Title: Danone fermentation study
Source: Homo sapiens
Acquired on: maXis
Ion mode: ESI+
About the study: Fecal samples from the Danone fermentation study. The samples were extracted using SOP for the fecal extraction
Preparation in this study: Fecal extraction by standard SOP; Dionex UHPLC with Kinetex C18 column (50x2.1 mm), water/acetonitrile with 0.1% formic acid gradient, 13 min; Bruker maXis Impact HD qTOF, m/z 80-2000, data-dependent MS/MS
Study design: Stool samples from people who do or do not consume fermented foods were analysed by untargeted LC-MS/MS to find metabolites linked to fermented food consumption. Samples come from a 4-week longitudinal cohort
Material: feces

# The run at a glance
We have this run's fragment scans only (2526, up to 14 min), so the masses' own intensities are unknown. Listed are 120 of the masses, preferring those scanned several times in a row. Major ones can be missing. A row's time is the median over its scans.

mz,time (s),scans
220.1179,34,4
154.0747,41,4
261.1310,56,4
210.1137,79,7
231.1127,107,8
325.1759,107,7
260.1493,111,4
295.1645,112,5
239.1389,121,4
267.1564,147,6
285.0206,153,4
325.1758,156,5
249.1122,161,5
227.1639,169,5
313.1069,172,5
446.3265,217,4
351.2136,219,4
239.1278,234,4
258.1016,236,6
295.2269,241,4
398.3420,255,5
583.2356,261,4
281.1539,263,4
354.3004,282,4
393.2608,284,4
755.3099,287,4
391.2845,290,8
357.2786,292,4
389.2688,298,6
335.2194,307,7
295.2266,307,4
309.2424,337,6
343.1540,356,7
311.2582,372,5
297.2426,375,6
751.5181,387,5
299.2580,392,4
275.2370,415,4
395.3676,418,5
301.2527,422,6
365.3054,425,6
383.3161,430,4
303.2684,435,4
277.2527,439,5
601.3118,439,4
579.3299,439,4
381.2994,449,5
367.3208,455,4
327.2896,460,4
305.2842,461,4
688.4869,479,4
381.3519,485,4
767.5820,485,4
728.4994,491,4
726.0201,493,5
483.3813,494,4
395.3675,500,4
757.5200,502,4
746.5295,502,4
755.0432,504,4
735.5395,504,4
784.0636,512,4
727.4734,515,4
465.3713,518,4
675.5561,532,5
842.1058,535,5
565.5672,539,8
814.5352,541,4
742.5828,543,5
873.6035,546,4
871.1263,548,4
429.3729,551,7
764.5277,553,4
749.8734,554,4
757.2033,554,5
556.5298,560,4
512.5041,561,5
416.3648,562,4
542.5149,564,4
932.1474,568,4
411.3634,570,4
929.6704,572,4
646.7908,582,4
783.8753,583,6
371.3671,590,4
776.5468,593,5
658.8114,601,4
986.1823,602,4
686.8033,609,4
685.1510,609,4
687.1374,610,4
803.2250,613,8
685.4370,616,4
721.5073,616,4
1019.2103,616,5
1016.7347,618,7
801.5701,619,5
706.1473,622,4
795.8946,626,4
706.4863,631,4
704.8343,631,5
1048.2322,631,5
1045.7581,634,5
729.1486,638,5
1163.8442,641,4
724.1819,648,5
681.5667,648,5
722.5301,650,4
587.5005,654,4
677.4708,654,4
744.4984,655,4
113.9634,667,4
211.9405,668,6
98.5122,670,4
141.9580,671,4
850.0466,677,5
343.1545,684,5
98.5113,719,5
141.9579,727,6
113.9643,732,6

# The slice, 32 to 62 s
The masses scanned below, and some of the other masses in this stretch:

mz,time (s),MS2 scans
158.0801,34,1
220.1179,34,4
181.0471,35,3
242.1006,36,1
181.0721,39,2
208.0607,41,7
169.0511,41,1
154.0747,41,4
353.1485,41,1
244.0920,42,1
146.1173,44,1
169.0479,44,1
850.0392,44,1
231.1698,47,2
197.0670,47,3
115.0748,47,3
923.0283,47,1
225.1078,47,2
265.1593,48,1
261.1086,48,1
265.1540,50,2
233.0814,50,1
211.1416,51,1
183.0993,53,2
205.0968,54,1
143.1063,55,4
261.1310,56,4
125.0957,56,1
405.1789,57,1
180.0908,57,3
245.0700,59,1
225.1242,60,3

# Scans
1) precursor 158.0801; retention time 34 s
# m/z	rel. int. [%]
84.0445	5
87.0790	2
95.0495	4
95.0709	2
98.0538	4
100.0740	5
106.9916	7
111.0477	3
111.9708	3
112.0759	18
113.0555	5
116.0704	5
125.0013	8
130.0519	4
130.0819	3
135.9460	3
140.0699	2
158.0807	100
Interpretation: The ion is C7H12NO3+. A better scan would help confirm this.

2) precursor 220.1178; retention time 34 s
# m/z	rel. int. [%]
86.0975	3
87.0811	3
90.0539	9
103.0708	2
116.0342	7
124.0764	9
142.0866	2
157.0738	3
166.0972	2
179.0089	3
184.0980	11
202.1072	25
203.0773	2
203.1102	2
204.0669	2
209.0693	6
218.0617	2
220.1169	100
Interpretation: Tentatively pantothenic acid, CC(C)(CO)C(O)C(=O)NCCC(=O)O (C9H17NO5, [M+H]+). (p = 0.58).
Structure candidates for C9H17NO5 [M+H]+, most likely first: pantothenic acid, CC(C)(CO)C(O)C(=O)NCCC(=O)O (0.58) | 2-[(2,4-dihydroxy-3,3-dimethylbutanoyl)amino]propanoic acid, CC(NC(=O)C(O)C(C)(C)CO)C(=O)O (0.07) | 3-[(2,4-dihydroxy-4-methylpentanoyl)amino]propanoic acid, CC(C)(O)CC(O)C(=O)NCCC(=O)O (0.03) | something else (0.32)
Peak assignments: 87.0811 C5H11O+ | 90.0539 C3H8NO2+ | 116.0342 C4H6NO3+ | 124.0764 C7H10NO+ | 142.0866 C7H12NO2+ | 202.1072 C9H16NO4+ | 220.1169 C9H18NO5+ (precursor)

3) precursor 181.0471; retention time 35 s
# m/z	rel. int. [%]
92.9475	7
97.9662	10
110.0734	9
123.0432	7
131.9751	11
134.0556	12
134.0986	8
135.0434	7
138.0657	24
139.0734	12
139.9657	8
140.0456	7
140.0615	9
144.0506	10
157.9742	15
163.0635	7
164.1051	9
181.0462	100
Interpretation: No annotation.

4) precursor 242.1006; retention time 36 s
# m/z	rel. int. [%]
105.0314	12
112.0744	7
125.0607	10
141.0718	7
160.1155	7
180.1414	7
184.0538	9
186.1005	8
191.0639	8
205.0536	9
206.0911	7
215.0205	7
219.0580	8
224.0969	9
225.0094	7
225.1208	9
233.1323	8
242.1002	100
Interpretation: Elutes with scan 2, and together they fit one molecule, C9H17NO5, as [M+H]+ there and [M+Na]+ here. That would make the ion C9H17NNaO5+.

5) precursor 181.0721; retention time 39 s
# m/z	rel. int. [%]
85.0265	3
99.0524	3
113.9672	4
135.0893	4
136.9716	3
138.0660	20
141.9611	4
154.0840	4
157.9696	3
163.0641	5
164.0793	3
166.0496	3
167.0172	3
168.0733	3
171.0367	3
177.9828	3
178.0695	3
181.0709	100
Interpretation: Tentatively Theobromine, Cn1cnc2c1c(=O)[nH]c(=O)n2C (C7H8N4O2, [M+H]+).

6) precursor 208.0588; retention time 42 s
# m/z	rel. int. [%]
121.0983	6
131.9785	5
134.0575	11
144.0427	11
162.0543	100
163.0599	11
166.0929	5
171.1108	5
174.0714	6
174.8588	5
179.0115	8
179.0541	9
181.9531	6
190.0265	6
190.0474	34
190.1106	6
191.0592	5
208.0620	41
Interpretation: Mass differences fit H2O to 190.0474, CH2O2 to 162.0543, CH2O2 + H2O to 144.0427, C2H2O3 to 134.0575.

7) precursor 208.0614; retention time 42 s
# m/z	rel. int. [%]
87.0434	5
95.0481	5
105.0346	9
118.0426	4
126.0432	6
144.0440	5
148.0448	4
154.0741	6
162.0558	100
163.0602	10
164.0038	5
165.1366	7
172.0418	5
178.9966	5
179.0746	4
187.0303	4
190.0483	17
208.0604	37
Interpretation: The ion is C10H10NO4+. A better scan would help confirm this.

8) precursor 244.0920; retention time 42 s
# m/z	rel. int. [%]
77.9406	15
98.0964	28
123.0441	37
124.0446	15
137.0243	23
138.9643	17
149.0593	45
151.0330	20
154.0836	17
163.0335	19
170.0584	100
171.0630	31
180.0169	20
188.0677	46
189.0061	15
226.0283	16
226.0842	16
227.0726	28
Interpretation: Unknown.

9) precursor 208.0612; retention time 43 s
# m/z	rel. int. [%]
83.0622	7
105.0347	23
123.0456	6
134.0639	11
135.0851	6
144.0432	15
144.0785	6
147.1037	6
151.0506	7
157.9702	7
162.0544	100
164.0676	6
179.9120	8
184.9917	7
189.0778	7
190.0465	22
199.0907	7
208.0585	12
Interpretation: Best ion formula, uncertain: C10H10NO4+. (p = 0.88).
Peak assignments: 162.0544 C9H8NO2+ | 208.0585 C10H10NO4+ (precursor)

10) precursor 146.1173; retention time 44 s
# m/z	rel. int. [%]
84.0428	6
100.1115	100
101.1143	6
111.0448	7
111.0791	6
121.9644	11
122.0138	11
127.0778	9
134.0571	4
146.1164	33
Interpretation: Best ion formula, uncertain: C7H16NO2+. The call may need more than this one scan. (p = 0.80).
Peak assignments: 100.1115 C6H14N+ | 146.1164 C7H16NO2+ (precursor)

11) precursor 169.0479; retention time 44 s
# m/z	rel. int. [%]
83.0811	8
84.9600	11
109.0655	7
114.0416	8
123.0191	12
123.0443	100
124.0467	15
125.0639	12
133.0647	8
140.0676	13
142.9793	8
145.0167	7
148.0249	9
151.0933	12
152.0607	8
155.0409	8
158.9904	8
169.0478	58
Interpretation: Low-mass fragments fit 123.0443 C7H7O2+.

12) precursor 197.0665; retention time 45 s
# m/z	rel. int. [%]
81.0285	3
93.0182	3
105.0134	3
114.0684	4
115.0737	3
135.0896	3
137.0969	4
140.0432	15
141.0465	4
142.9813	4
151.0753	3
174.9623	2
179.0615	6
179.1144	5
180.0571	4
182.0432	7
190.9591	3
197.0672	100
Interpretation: The ion is C7H9N4O3+. A better scan would help confirm this.

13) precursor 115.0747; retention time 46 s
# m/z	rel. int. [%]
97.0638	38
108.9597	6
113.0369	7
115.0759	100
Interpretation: The ion is C6H11O2+. A better scan would help confirm this. (p = 0.98).
Peak assignments: 97.0638 C6H9O+ | 115.0759 C6H11O2+ (precursor)

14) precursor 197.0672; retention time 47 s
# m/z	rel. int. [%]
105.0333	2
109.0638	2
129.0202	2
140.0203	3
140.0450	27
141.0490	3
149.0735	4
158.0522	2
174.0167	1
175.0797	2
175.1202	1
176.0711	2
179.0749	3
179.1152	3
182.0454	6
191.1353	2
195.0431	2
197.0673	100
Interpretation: Tentatively 1,7-dimethyluric acid, Cn1c(=O)[nH]c2[nH]c(=O)n(C)c2c1=O (C7H8N4O3, [M+H]+). (p = 0.58). Likely class: Imidazopyrimidines.
Structure candidates for C7H8N4O3 [M+H]+, most likely first: 1,7-dimethyluric acid, Cn1c(=O)[nH]c2[nH]c(=O)n(C)c2c1=O (0.58) | 1,9-dimethyluric acid, Cn1c(=O)[nH]c2c([nH]c(=O)n2C)c1=O (0.14) | something else (0.28)
Peak assignments: 140.0450 C5H6N3O2+ | 197.0673 C7H9N4O3+ (precursor)

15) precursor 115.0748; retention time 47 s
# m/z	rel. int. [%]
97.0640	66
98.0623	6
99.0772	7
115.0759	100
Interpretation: Best ion formula, uncertain: C6H11O2+. (p = 0.54).
Structure candidates for C6H10O2 [M+H]+, most likely first: Gamma-Caprolactone, CCC1CCC(=O)O1 (0.11) | something else (0.89)
Peak assignments: 97.0640 C6H9O+ | 115.0759 C6H11O2+ (precursor)

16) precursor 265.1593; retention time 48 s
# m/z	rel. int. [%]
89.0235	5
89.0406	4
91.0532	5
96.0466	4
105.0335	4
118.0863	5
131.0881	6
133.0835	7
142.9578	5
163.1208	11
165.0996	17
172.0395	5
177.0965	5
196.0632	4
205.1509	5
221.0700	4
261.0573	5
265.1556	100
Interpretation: Low-mass fragments fit 118.0863 C5H12NO2+, 89.0235 C3H5O3+.

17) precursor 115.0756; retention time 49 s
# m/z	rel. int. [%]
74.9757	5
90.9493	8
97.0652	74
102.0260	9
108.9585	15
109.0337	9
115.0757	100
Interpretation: Likely formula C6H10O2 ([M+H]+, ion C6H11O2+). (p = 0.91).
Structure candidates for C6H10O2 [M+H]+, most likely first: Caprolactone, O=C1CCCCCO1 (0.31) | 5-Hexanolide, CC1CCCC(=O)O1 (0.04) | Hexane-2,5-dione, CC(=O)CCC(C)=O (0.04) | Gamma-Caprolactone, CCC1CCC(=O)O1 (0.03) | something else (0.58)
Peak assignments: 97.0652 C6H9O+ | 115.0757 C6H11O2+ (precursor)

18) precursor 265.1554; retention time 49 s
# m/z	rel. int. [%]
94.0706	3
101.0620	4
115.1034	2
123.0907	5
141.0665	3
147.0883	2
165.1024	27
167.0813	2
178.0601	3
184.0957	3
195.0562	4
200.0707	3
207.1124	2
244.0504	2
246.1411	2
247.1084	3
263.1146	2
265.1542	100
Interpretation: Formula candidates: C14H21N2O3+ 0.29. Low-mass fragments fit 165.1024 C9H13N2O+, 123.0907 C7H11N2+.

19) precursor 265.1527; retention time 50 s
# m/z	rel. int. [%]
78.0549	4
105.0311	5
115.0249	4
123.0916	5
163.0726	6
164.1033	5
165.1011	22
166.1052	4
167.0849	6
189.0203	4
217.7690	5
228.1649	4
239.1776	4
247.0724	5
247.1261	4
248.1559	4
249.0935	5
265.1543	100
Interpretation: Low-mass fragments fit 123.0916 C7H11N2+, 78.0549 C2H8NO2+.

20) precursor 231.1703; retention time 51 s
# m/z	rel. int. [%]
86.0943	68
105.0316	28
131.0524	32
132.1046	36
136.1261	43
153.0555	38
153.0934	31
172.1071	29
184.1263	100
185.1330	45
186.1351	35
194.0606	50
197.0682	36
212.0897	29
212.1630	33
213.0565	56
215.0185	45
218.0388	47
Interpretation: Unknown.

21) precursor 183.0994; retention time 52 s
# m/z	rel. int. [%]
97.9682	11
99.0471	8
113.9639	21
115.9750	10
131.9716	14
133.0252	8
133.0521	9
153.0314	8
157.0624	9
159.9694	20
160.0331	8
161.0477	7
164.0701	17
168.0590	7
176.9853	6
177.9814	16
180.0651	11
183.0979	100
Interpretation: Likely inorganic or metal-containing ion. A better scan would help confirm this. (p = 0.78)

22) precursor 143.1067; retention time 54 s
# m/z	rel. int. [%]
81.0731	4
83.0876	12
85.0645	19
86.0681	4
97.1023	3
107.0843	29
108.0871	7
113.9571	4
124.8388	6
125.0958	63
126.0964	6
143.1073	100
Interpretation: Likely formula C8H14O2 ([M+H]+, ion C8H15O2+). A better scan would help confirm this. (p = 0.74).
Peak assignments: 85.0645 C5H9O+ | 125.0958 C8H13O+ | 143.1073 C8H15O2+ (precursor)

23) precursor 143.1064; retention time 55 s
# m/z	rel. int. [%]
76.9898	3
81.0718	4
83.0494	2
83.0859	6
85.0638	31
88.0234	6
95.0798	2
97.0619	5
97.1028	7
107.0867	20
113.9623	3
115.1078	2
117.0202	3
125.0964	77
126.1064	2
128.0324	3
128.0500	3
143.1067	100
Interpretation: Likely formula C8H14O2 ([M+H]+, ion C8H15O2+). A better scan would help confirm this. (p = 0.74).
Peak assignments: 83.0859 C6H11+ | 85.0638 C5H9O+ | 125.0964 C8H13O+ | 143.1067 C8H15O2+ (precursor)

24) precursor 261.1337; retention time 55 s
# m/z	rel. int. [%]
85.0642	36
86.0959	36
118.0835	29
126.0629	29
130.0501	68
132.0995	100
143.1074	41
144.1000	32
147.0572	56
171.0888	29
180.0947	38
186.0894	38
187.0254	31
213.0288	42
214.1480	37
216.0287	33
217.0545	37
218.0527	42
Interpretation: Low-mass fragments fit 86.0959 C5H12N+. Possible markers: 86.0959 (leucine or isoleucine immonium).

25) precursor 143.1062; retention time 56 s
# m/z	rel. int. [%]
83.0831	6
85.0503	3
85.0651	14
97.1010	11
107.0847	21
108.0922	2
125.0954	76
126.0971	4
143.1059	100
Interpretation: Likely formula C8H14O2 ([M+H]+, ion C8H15O2+). (p = 0.95). Likely class: Lactones.
Structure candidates for C8H14O2 [M+H]+, most likely first: CCCC1CCCC(=O)O1 (0.38) | gamma-Octanolactone, CCCCC1CCC(=O)O1 (0.12) | something else (0.50)
Peak assignments: 85.0651 C5H9O+ | 97.1010 C7H13+ | 107.0847 C8H11+ | 125.0954 C8H13O+ | 143.1059 C8H15O2+ (precursor)

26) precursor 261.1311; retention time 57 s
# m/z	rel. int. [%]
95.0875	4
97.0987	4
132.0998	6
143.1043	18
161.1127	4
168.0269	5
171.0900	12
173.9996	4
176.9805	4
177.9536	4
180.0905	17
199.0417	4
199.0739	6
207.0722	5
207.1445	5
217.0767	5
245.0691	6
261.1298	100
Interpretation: Best ion formula, uncertain: C10H22NaO6+. This ion alone may not settle the call.

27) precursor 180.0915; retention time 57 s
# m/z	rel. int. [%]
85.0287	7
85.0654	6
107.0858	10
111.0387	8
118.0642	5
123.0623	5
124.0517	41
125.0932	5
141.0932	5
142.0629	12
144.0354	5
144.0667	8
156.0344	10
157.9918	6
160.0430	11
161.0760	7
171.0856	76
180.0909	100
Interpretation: Low-mass fragments fit 107.0858 C8H11+, 85.0654 C5H9O+.

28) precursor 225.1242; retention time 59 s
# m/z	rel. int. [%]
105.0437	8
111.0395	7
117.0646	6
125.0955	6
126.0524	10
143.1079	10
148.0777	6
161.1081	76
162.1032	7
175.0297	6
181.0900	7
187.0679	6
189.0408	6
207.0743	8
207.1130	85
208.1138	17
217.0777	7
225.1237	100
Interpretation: Best ion formula, uncertain: C11H17N2O3+.

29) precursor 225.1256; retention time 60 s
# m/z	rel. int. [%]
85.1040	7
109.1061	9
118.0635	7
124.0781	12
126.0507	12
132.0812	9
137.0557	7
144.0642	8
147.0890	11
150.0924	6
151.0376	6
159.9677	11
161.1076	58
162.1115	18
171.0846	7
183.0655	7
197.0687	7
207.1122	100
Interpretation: Low-mass fragments fit 132.0812 C9H10N+.

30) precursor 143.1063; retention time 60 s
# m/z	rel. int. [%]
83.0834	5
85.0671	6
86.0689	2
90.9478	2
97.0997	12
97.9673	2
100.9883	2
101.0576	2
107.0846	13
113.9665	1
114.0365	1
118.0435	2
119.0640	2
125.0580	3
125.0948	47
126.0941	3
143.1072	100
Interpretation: The ion is C8H15O2+. A better scan would help confirm this.

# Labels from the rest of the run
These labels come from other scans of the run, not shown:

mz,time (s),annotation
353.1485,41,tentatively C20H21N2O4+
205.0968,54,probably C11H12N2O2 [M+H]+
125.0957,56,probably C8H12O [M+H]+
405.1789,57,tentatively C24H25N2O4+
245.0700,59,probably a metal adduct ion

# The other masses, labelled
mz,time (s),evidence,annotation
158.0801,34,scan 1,probably C7H12NO3+
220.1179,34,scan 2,"tentatively pantothenic acid, C9H17NO5 [M+H]+"
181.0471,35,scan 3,unlabelled
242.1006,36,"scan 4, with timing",probably [M+Na]+ of the molecule that gives 220.1179 (tentatively pantothenic acid)
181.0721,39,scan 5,"tentatively Theobromine, C7H8N4O2 [M+H]+"
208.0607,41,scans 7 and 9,probably C10H10NO4+
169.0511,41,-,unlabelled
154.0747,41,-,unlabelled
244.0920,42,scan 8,unlabelled
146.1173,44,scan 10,tentatively C7H16NO2+
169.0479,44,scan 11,unlabelled
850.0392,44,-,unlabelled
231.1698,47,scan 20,unlabelled
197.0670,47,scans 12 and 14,"tentatively 1,7-dimethyluric acid, C7H8N4O3 [M+H]+"
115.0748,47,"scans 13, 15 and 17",probably C6H10O2 [M+H]+
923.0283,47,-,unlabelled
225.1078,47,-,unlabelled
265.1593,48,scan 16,unlabelled
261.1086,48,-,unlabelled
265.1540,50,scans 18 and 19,unlabelled
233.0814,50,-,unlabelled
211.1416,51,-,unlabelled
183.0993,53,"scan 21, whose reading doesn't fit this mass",unlabelled
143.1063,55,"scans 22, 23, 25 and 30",probably C8H14O2 [M+H]+
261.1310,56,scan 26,tentatively C10H22NaO6+
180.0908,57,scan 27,unlabelled
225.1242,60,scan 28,tentatively C11H17N2O3+

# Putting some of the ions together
- At 34 s, 2 masses probably come from one molecule, tentatively pantothenic acid (C9H17NO5): 220.1179 [M+H]+ and 242.1006 [M+Na]+.